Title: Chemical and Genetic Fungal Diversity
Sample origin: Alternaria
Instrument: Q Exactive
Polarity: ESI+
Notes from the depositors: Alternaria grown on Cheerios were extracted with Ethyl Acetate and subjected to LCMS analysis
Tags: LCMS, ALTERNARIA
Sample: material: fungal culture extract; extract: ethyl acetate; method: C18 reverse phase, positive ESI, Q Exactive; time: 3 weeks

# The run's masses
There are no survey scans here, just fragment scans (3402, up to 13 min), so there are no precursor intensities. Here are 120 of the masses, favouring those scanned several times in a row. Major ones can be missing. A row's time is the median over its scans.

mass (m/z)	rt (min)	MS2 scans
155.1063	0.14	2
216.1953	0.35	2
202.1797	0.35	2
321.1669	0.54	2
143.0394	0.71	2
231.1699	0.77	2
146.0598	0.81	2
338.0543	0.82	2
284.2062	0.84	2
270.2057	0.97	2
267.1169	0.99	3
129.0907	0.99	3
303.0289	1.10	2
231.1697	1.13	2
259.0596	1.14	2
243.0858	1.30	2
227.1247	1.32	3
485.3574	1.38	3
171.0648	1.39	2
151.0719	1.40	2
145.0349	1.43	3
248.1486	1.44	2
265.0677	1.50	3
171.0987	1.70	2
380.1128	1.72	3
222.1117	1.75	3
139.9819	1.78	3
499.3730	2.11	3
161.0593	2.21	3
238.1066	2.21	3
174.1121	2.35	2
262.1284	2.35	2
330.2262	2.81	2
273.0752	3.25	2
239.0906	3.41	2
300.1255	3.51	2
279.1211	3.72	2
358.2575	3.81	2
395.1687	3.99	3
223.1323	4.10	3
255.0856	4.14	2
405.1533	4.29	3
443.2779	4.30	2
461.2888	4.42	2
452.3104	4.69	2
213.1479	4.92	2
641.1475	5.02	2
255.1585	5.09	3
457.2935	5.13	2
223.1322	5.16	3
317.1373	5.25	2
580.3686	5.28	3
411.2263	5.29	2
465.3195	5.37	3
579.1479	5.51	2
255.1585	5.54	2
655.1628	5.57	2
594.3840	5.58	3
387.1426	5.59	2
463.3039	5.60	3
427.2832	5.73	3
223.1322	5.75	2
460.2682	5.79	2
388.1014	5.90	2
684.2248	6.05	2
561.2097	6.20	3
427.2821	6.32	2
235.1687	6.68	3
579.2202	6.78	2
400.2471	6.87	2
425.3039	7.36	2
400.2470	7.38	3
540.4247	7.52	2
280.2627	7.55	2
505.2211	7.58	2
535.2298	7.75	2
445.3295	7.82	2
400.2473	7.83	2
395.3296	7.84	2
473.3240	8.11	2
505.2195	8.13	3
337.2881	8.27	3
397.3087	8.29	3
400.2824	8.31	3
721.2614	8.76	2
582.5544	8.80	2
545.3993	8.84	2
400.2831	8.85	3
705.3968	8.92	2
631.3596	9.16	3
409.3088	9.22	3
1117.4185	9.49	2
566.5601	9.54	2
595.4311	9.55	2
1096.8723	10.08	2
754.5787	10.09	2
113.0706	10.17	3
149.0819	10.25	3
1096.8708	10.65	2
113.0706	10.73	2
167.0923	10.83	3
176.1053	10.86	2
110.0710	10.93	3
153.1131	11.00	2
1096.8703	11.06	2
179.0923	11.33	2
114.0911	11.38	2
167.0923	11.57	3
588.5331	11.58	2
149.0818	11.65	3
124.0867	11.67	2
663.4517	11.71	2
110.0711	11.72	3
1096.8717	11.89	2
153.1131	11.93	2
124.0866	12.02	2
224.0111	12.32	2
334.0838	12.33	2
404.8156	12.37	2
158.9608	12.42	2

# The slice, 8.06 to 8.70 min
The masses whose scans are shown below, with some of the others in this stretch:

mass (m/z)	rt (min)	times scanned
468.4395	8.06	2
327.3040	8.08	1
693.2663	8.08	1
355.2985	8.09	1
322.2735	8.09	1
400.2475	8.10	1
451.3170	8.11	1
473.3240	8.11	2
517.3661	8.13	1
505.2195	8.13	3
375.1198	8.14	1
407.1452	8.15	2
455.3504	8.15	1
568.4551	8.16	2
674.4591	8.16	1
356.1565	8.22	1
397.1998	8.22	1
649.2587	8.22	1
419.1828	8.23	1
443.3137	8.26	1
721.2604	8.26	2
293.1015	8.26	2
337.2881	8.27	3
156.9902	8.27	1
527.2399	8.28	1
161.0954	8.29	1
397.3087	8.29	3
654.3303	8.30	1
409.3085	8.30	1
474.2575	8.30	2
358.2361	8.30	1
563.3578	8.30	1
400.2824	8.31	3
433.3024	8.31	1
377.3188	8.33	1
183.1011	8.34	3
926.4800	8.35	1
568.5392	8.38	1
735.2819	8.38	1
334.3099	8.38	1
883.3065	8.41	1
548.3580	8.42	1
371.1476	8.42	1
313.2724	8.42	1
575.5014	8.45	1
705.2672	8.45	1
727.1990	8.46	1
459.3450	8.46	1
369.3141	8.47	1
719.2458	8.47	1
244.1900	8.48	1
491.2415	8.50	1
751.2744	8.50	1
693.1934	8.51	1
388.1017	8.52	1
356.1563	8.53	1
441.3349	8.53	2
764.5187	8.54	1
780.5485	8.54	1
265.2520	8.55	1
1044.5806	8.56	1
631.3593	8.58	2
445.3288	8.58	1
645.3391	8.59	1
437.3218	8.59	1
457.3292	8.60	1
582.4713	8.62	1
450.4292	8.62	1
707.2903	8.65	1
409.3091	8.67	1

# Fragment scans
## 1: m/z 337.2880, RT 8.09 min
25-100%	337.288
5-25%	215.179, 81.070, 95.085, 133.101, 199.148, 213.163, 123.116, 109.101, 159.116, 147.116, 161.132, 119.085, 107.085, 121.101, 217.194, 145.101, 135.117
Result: Best ion formula, uncertain: C25H37+. (p = 0.79).
Fragment ions:
  81.070: C6H9+
  95.085: C7H11+
  107.085: C8H11+
  109.101: C8H13+
  119.085: C9H11+
  121.101: C9H13+
  123.116: C9H15+
  133.101: C10H13+
  135.117: C10H15+
  145.101: C11H13+
  147.116: C11H15+
  159.116: C12H15+
  161.132: C12H17+
  199.148: C15H19+
  213.163: C16H21+
  215.179: C16H23+
  217.194: C16H25+
  337.288: C25H37+ (precursor)

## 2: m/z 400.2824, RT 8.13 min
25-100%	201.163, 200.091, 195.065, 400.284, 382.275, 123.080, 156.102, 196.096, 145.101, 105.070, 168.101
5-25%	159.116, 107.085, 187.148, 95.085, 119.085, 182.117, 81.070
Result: Likely formula C25H37NO3 ([M+H]+, ion C25H38NO3+). (p = 0.88).
Fragment ions:
  81.070: C6H9+
  95.085: C7H11+
  105.070: C8H9+
  107.085: C8H11+
  119.085: C9H11+
  123.080: C8H11O+
  145.101: C11H13+
  156.102: C8H14NO2+
  159.116: C12H15+
  168.101: C9H14NO2+
  182.117: C10H16NO2+
  187.148: C14H19+
  196.096: C10H14NO3+
  201.163: C15H21+
  400.284: C25H38NO3+ (precursor)

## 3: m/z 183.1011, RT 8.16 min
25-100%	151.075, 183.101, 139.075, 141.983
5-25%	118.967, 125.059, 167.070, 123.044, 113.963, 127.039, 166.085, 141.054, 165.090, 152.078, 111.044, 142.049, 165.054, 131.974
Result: Likely formula C10H14O3 ([M+H]+, ion C10H15O3+). (p = 0.96).
Fragment ions:
  111.044: C6H7O2+ loss of C4H8O
  123.044: C7H7O2+ loss of C3H8O
  125.059: C7H9O2+ loss of C3H6O
  127.039: C6H7O3+ loss of C4H8
  139.075: C8H11O2+ loss of C2H4O
  141.054: C7H9O3+ loss of C3H6
  151.075: C9H11O2+ loss of CH4O
  165.090: C10H13O2+ loss of H2O
  167.070: C9H11O3+ loss of CH4
  183.101: C10H15O3+ (precursor)

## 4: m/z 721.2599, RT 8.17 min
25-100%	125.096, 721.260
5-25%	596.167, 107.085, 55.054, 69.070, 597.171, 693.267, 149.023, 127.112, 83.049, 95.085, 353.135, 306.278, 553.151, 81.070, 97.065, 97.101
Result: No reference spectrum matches. No formula scored well. Mass differences fit CO to 693.267. Fragments with one fitting formula: 127.112 C8H15O+, 125.096 C8H13O+, 107.085 C8H11+, 97.101 C7H13+, 97.065 C6H9O+, 95.085 C7H11+, 83.049 C5H7O+, 81.070 C6H9+, 69.070 C5H9+, 55.054 C4H7+.

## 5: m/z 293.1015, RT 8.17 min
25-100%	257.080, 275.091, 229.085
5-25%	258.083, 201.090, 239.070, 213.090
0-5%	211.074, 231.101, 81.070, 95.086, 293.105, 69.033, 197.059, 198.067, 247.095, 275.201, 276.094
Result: Tentative: Altenuene (C15H16O6, [M+H]+), CC12CC(O)C(O)C=C1c1cc(OC)cc(O)c1C(=O)O2, or a close isomer.
Fragment ions:
  69.033: C4H5O+
  197.059: C13H9O2+
  201.090: C13H13O2+ loss of C2H4O4
  211.074: C14H11O2+
  213.090: C14H13O2+ loss of CH4O4
  229.085: C14H13O3+ loss of CH2O2 + H2O
  231.101: C14H15O3+ loss of CH2O3
  239.070: C15H11O3+ loss of 3 H2O
  257.080: C15H13O4+ loss of 2 H2O
  275.091: C15H15O5+ loss of H2O

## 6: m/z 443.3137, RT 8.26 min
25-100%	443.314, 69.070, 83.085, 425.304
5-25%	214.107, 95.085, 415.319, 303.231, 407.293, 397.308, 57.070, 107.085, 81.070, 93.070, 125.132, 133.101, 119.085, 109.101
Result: The ion is C28H43O4+. (p = 1.00).
Fragment ions:
  57.070: C4H9+
  69.070: C5H9+
  81.070: C6H9+
  83.085: C6H11+
  93.070: C7H9+
  95.085: C7H11+
  107.085: C8H11+
  109.101: C8H13+
  119.085: C9H11+
  125.132: C9H17+
  133.101: C10H13+
  303.231: C20H31O2+
  397.308: C27H41O2+ loss of CH2O2
  407.293: C28H39O2+ loss of 2 H2O
  415.319: C27H43O3+ loss of CO
  425.304: C28H41O3+ loss of H2O
  443.314: C28H43O4+ (precursor)

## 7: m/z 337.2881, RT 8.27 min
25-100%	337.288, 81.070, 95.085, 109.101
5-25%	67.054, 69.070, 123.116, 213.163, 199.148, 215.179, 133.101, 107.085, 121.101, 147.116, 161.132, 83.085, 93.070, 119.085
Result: Best ion formula, uncertain: C25H37+. (p = 0.77).
Fragment ions:
  67.054: C5H7+
  69.070: C5H9+
  81.070: C6H9+
  83.085: C6H11+
  93.070: C7H9+
  95.085: C7H11+
  107.085: C8H11+
  109.101: C8H13+
  119.085: C9H11+
  121.101: C9H13+
  123.116: C9H15+
  133.101: C10H13+
  147.116: C11H15+
  161.132: C12H17+
  199.148: C15H19+
  213.163: C16H21+
  215.179: C16H23+
  337.288: C25H37+ (precursor)

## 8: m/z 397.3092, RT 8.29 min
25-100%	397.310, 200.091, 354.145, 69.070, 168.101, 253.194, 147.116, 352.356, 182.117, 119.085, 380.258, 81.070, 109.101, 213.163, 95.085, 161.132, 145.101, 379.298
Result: The ion is C27H41O2+. (p = 0.99).
Structure candidates, most likely first:
  diosgenin, CC1CCC2(OC1)OC1CC3C4CC=C5CC(O)CCC5(C)C4CCC3(C)C1C2C as [M+H-H2O]+, p=0.24
  Spirosta-3,5-diene, CC1CCC2(OC1)OC1CC3C4CC=C5C=CCCC5(C)C4CCC3(C)C1C2C as [M+H]+, p=0.07
  C=C1C2CC3C(CCC4CC(O)CCC43C)C2CC2OC3(CCC(C)CO3)C(C)C12 as [M+H-H2O]+, p=0.04
  Chlorogenin, CC1CCC2(OC1)OC1CC3C4CC(O)C5CC(O)CCC5(C)C4CCC3(C)C1C2C as [M+H-2H2O]+, p=0.04
  not listed, p=0.61
Fragment ions:
  69.070: C5H9+
  81.070: C6H9+
  95.085: C7H11+
  109.101: C8H13+
  119.085: C9H11+
  145.101: C11H13+
  147.116: C11H15+
  161.132: C12H17+
  213.163: C16H21+
  253.194: C19H25+
  379.298: C27H39O+ loss of H2O
  397.310: C27H41O2+ (precursor)

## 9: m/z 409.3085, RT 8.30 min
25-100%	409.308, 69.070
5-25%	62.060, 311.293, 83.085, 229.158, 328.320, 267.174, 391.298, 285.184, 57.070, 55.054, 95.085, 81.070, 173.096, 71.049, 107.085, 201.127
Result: The ion is C28H41O2+. (p = 0.97).
Fragment ions:
  55.054: C4H7+
  57.070: C4H9+
  69.070: C5H9+
  71.049: C4H7O+
  81.070: C6H9+
  83.085: C6H11+
  95.085: C7H11+
  107.085: C8H11+
  173.096: C12H13O+
  201.127: C14H17O+
  229.158: C16H21O+
  267.174: C19H23O+
  285.184: C19H25O2+
  391.298: C28H39O+ loss of H2O
  409.308: C28H41O2+ (precursor)

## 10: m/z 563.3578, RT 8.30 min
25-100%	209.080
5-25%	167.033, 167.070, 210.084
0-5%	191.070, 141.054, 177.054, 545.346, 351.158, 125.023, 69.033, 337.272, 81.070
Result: Best ion formula, uncertain: C32H51O8+. (p = 0.60).
Fragment ions:
  141.054: C7H9O3+
  167.033: C8H7O4+
  167.070: C9H11O3+
  177.054: C10H9O3+
  191.070: C11H11O3+
  209.080: C11H13O4+

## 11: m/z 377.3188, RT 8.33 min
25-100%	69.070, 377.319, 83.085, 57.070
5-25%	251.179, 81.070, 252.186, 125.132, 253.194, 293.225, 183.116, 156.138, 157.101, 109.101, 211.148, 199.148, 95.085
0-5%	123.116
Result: The ion is C28H41+. (p = 1.00).
Fragment ions:
  57.070: C4H9+
  69.070: C5H9+
  81.070: C6H9+
  83.085: C6H11+
  95.085: C7H11+
  109.101: C8H13+
  123.116: C9H15+
  125.132: C9H17+
  157.101: C12H13+
  183.116: C14H15+
  199.148: C15H19+
  211.148: C16H19+
  251.179: C19H23+
  252.186: C19H24+•
  253.194: C19H25+
  293.225: C22H29+ loss of C6H12
  377.319: C28H41+ (precursor)

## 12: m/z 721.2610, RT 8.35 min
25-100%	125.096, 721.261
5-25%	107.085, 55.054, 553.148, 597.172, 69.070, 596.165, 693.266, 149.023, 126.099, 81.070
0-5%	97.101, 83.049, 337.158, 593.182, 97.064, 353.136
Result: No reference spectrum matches. Ranked ion formulas (unconfirmed): C42H41O11+, score 0.55; C34H45N2O13S+, score 0.32. If right, neutral C42H40O11, [M+H]+. Assuming C42H41O11+: peaks explained: 693.266 C41H41O10+, 597.172 C34H29O10+, 553.148 C32H25O9+, 337.158 C25H21O+, 149.023 C8H5O3+, 125.096 C8H13O+, 107.085 C8H11+, 97.101 C7H13+, 83.049 C5H7O+, 81.070 C6H9+, 69.070 C5H9+, 55.054 C4H7+.

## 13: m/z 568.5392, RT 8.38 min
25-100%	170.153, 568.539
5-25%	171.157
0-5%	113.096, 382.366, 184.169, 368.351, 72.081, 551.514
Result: Formula only (level 4): C34H69N3O3, [M+H]+.
Fragment ions:
  113.096: C7H13O+
  170.153: C10H20NO+
  184.169: C11H22NO+
  382.366: C24H48NO2+
  568.539: C34H70N3O3+ (precursor)

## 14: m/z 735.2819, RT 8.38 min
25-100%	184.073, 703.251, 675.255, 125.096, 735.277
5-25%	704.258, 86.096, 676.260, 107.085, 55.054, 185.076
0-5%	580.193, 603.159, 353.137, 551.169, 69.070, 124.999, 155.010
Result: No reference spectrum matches. No formula scored well. Fragments with one fitting formula: 125.096 C8H13O+, 107.085 C8H11+, 86.096 C5H12N+, 55.054 C4H7+.

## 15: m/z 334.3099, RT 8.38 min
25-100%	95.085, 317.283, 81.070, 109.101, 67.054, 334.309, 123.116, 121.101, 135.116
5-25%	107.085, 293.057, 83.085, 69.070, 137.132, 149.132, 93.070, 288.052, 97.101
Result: The ion is C22H40NO+. (p = 1.00).
Fragment ions:
  67.054: C5H7+
  69.070: C5H9+
  81.070: C6H9+
  83.085: C6H11+
  93.070: C7H9+
  95.085: C7H11+
  97.101: C7H13+
  107.085: C8H11+
  109.101: C8H13+
  121.101: C9H13+
  123.116: C9H15+
  135.116: C10H15+
  137.132: C10H17+
  149.132: C11H17+
  317.283: C22H37O+ loss of NH3
  334.309: C22H40NO+ (precursor)

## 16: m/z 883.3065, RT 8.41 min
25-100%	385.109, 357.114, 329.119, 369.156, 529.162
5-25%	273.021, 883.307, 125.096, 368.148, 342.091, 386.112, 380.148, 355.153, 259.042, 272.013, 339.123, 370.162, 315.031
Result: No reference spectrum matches. No formula scored well. Fragments with one fitting formula: 125.096 C8H13O+.

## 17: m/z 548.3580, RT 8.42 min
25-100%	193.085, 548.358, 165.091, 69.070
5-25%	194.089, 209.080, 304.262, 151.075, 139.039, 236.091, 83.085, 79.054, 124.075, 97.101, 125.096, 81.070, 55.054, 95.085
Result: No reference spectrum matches. Ranked ion formulas (unconfirmed): C31H50NO7+, score 0.74. Assuming C31H50NO7+: assigned ions: 304.262 C20H34NO+, 236.091 C12H14NO4+, 209.080 C11H13O4+, 193.085 C11H13O3+, 165.091 C10H13O2+, 151.075 C9H11O2+, 139.039 C7H7O3+, 125.096 C8H13O+, 124.075 C7H10NO+, 97.101 C7H13+, 95.085 C7H11+, 83.085 C6H11+, 81.070 C6H9+, 79.054 C6H7+, 69.070 C5H9+, 55.054 C4H7+.

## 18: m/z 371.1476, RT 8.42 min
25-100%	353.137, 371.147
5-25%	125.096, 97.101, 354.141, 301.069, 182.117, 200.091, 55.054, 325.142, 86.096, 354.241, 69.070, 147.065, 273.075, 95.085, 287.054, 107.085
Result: Likely formula C21H22O6 ([M+H]+, ion C21H23O6+). (p = 0.73).
Fragment ions:
  55.054: C4H7+
  69.070: C5H9+
  95.085: C7H11+
  97.101: C7H13+
  107.085: C8H11+
  125.096: C8H13O+
  147.065: C6H11O4+
  273.075: C15H13O5+ loss of C6H10O
  287.054: C15H11O6+ loss of C6H12
  301.069: C16H13O6+ loss of C5H10
  325.142: C20H21O4+ loss of CH2O2
  353.137: C21H21O5+ loss of H2O
  371.147: C21H23O6+ (precursor)

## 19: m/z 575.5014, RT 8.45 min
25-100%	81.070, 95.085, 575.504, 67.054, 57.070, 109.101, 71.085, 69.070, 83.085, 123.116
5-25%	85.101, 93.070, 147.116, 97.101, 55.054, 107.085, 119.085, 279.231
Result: Likely formula C37H68O5 ([M+H-H2O]+, ion C37H67O4+). (p = 0.95).
Fragment ions:
  55.054: C4H7+
  57.070: C4H9+
  67.054: C5H7+
  69.070: C5H9+
  71.085: C5H11+
  81.070: C6H9+
  83.085: C6H11+
  85.101: C6H13+
  93.070: C7H9+
  95.085: C7H11+
  97.101: C7H13+
  107.085: C8H11+
  109.101: C8H13+
  119.085: C9H11+
  123.116: C9H15+
  147.116: C11H15+
  279.231: C18H31O2+
  575.504: C37H67O4+ (precursor)

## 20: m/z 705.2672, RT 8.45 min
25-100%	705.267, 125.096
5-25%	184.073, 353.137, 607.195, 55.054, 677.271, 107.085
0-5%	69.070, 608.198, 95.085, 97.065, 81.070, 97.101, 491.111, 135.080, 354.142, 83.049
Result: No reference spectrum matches. No formula scored well. Mass differences fit CO to 677.271. Fragments with one fitting formula: 135.080 C9H11O+, 125.096 C8H13O+, 107.085 C8H11+, 97.101 C7H13+, 97.065 C6H9O+, 95.085 C7H11+, 83.049 C5H7O+, 81.070 C6H9+, 69.070 C5H9+, 55.054 C4H7+.

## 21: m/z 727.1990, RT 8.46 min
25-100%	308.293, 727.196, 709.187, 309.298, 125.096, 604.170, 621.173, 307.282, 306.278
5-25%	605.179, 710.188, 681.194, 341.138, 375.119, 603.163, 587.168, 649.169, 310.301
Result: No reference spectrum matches. No formula scored well. Mass differences fit CH2O2 to 681.194. Fragments with one fitting formula: 125.096 C8H13O+.

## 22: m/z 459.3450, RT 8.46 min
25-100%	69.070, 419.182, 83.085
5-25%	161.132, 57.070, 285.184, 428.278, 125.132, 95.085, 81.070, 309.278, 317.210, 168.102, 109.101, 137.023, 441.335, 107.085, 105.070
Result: The ion is C29H47O4+. (p = 1.00).
Fragment ions:
  57.070: C4H9+
  69.070: C5H9+
  81.070: C6H9+
  83.085: C6H11+
  95.085: C7H11+
  105.070: C8H9+
  107.085: C8H11+
  109.101: C8H13+
  125.132: C9H17+
  137.023: C7H5O3+
  161.132: C12H17+
  285.184: C19H25O2+
  309.278: C20H37O2+
  317.210: C20H29O3+
  441.335: C29H45O3+ loss of H2O

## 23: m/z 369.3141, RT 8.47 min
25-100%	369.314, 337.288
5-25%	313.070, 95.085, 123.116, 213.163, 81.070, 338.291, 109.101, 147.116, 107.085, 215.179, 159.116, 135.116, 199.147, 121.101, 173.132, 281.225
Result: The ion is C26H41O+. (p = 0.97).
Fragment ions:
  81.070: C6H9+
  95.085: C7H11+
  107.085: C8H11+
  109.101: C8H13+
  121.101: C9H13+
  123.116: C9H15+
  135.116: C10H15+
  147.116: C11H15+
  159.116: C12H15+
  173.132: C13H17+
  199.147: C15H19+
  213.163: C16H21+
  215.179: C16H23+
  281.225: C21H29+ loss of C5H12O
  337.288: C25H37+ loss of CH4O
  369.314: C26H41O+ (precursor)

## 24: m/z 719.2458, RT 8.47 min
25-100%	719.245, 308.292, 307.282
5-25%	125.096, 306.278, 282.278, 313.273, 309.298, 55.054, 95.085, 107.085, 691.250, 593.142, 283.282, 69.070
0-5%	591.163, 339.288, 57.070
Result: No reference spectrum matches. No formula scored well. Mass differences fit CO to 691.250. Fragments with one fitting formula: 125.096 C8H13O+, 107.085 C8H11+, 95.085 C7H11+, 69.070 C5H9+, 57.070 C4H9+, 55.054 C4H7+.

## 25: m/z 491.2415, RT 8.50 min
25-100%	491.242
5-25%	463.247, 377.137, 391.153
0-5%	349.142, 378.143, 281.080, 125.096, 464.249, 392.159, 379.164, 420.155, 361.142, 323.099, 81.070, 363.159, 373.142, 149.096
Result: Best ion formula, uncertain: C30H35O6+. (p = 0.63).
Fragment ions:
  81.070: C6H9+
  125.096: C8H13O+
  149.096: C10H13O+
  281.080: C17H13O4+
  349.142: C22H21O4+
  361.142: C23H21O4+
  363.159: C23H23O4+
  373.142: C24H21O4+
  377.137: C23H21O5+
  391.153: C24H23O5+
  420.155: C25H24O6+•
  463.247: C29H35O5+ loss of CO
  491.242: C30H35O6+ (precursor)

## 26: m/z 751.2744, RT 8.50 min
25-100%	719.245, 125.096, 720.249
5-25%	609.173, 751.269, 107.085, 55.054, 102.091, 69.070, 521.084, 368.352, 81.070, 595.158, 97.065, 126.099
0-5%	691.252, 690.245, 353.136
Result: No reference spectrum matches. No formula scored well. Fragments with one fitting formula: 125.096 C8H13O+, 107.085 C8H11+, 102.091 C5H12NO+, 97.065 C6H9O+, 81.070 C6H9+, 69.070 C5H9+, 55.054 C4H7+.

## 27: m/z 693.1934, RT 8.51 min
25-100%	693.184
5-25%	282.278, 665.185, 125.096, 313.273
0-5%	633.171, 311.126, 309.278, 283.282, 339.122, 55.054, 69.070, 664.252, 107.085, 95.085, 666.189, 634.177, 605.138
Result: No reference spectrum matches. No formula scored well. Mass differences fit C2H4O2 to 633.171. Fragments with one fitting formula: 125.096 C8H13O+, 107.085 C8H11+, 95.085 C7H11+, 69.070 C5H9+, 55.054 C4H7+.

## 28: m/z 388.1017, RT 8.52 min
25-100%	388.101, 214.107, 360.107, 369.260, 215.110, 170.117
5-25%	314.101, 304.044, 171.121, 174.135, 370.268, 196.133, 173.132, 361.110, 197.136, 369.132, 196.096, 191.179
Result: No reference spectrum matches. No formula scored well. Mass differences fit CO to 360.107, C2H2O3 to 314.101. Fragments with one fitting formula: 173.132 C13H17+, 170.117 C9H16NO2+.

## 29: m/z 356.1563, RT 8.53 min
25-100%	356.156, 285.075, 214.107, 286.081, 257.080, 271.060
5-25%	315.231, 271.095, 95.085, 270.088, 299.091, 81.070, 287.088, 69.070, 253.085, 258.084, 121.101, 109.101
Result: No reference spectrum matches. No formula scored well. Fragments with one fitting formula: 121.101 C9H13+, 109.101 C8H13+, 95.085 C7H11+, 81.070 C6H9+, 69.070 C5H9+.

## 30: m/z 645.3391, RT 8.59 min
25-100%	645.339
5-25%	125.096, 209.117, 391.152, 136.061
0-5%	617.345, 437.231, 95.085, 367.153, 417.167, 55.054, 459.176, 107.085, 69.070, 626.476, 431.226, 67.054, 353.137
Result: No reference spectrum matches. No formula scored well. Mass differences fit CO to 617.345. Fragments with one fitting formula: 136.061 C5H6N5+, 125.096 C8H13O+, 107.085 C8H11+, 95.085 C7H11+, 69.070 C5H9+, 67.054 C5H7+, 55.054 C4H7+. Commonly read as 136.061 (protonated adenine), though other structures fit.

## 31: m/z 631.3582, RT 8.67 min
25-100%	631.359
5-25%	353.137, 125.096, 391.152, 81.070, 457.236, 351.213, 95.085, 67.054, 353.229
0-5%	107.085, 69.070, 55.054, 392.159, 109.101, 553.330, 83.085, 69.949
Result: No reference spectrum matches. No formula scored well. Fragments with one fitting formula: 125.096 C8H13O+, 109.101 C8H13+, 107.085 C8H11+, 95.085 C7H11+, 83.085 C6H11+, 81.070 C6H9+, 69.070 C5H9+, 67.054 C5H7+, 55.054 C4H7+.

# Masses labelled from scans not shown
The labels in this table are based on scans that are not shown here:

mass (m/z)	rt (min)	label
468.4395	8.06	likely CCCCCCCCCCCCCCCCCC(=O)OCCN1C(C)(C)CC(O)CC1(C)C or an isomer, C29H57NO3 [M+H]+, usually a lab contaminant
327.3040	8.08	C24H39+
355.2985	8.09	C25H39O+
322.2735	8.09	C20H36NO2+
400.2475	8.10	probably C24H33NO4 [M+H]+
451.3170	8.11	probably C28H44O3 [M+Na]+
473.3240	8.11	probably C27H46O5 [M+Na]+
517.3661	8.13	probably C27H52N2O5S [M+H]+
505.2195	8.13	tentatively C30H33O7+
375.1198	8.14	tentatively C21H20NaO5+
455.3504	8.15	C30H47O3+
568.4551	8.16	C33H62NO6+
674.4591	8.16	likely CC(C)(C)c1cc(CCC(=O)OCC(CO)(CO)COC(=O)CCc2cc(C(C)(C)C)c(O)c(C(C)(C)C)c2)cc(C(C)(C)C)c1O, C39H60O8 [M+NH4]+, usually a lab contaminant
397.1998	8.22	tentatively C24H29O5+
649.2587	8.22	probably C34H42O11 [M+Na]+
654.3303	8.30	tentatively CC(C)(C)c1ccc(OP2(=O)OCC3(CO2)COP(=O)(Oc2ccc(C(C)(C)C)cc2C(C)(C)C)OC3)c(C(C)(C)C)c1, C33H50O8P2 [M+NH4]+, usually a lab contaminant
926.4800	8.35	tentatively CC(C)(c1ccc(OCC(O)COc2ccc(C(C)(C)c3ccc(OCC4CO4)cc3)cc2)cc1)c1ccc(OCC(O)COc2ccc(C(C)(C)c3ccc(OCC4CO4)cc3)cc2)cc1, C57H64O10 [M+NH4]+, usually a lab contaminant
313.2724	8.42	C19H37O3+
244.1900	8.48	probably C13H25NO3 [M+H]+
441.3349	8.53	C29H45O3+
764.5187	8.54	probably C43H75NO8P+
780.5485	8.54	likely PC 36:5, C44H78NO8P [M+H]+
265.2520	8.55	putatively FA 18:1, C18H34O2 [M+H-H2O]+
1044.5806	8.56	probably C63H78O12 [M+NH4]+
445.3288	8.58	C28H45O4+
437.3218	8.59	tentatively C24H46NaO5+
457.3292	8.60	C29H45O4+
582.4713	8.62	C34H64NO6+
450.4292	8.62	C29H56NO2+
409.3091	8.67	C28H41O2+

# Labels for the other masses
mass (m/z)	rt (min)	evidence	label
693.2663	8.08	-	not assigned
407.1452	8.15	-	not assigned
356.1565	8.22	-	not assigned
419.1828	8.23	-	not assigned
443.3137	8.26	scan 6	C28H43O4+
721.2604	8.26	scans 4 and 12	not assigned
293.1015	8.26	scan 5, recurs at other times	tentatively Altenuene or an isomer, C15H16O6 [M+H]+ (perhaps background, or a peak's tail)
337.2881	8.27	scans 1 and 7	tentatively C25H37+
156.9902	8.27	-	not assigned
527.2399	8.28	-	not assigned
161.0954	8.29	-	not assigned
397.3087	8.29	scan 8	C27H41O2+
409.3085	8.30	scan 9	C28H41O2+
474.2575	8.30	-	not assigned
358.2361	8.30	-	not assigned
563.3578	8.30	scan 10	tentatively C32H51O8+
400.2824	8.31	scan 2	probably C25H37NO3 [M+H]+
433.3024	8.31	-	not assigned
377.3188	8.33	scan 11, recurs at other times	C28H41+ (perhaps background, or a peak's tail)
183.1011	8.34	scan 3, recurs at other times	probably C10H14O3 [M+H]+ (perhaps background, or a peak's tail)
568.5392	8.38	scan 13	probably C34H69N3O3 [M+H]+
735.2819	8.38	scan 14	not assigned
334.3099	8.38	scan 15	C22H40NO+
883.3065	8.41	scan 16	not assigned
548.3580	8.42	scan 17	not assigned
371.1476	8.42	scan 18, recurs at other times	probably C21H22O6 [M+H]+ (perhaps background, or a peak's tail)
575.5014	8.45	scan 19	probably C37H68O5 [M+H-H2O]+
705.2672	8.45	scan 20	not assigned
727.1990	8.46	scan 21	not assigned
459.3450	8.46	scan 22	C29H47O4+
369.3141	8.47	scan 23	C26H41O+
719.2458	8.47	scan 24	not assigned
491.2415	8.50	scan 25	tentatively C30H35O6+
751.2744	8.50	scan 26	not assigned
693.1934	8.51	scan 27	not assigned
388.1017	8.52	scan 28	not assigned
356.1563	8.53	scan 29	not assigned
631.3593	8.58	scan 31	not assigned
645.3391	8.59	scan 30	not assigned
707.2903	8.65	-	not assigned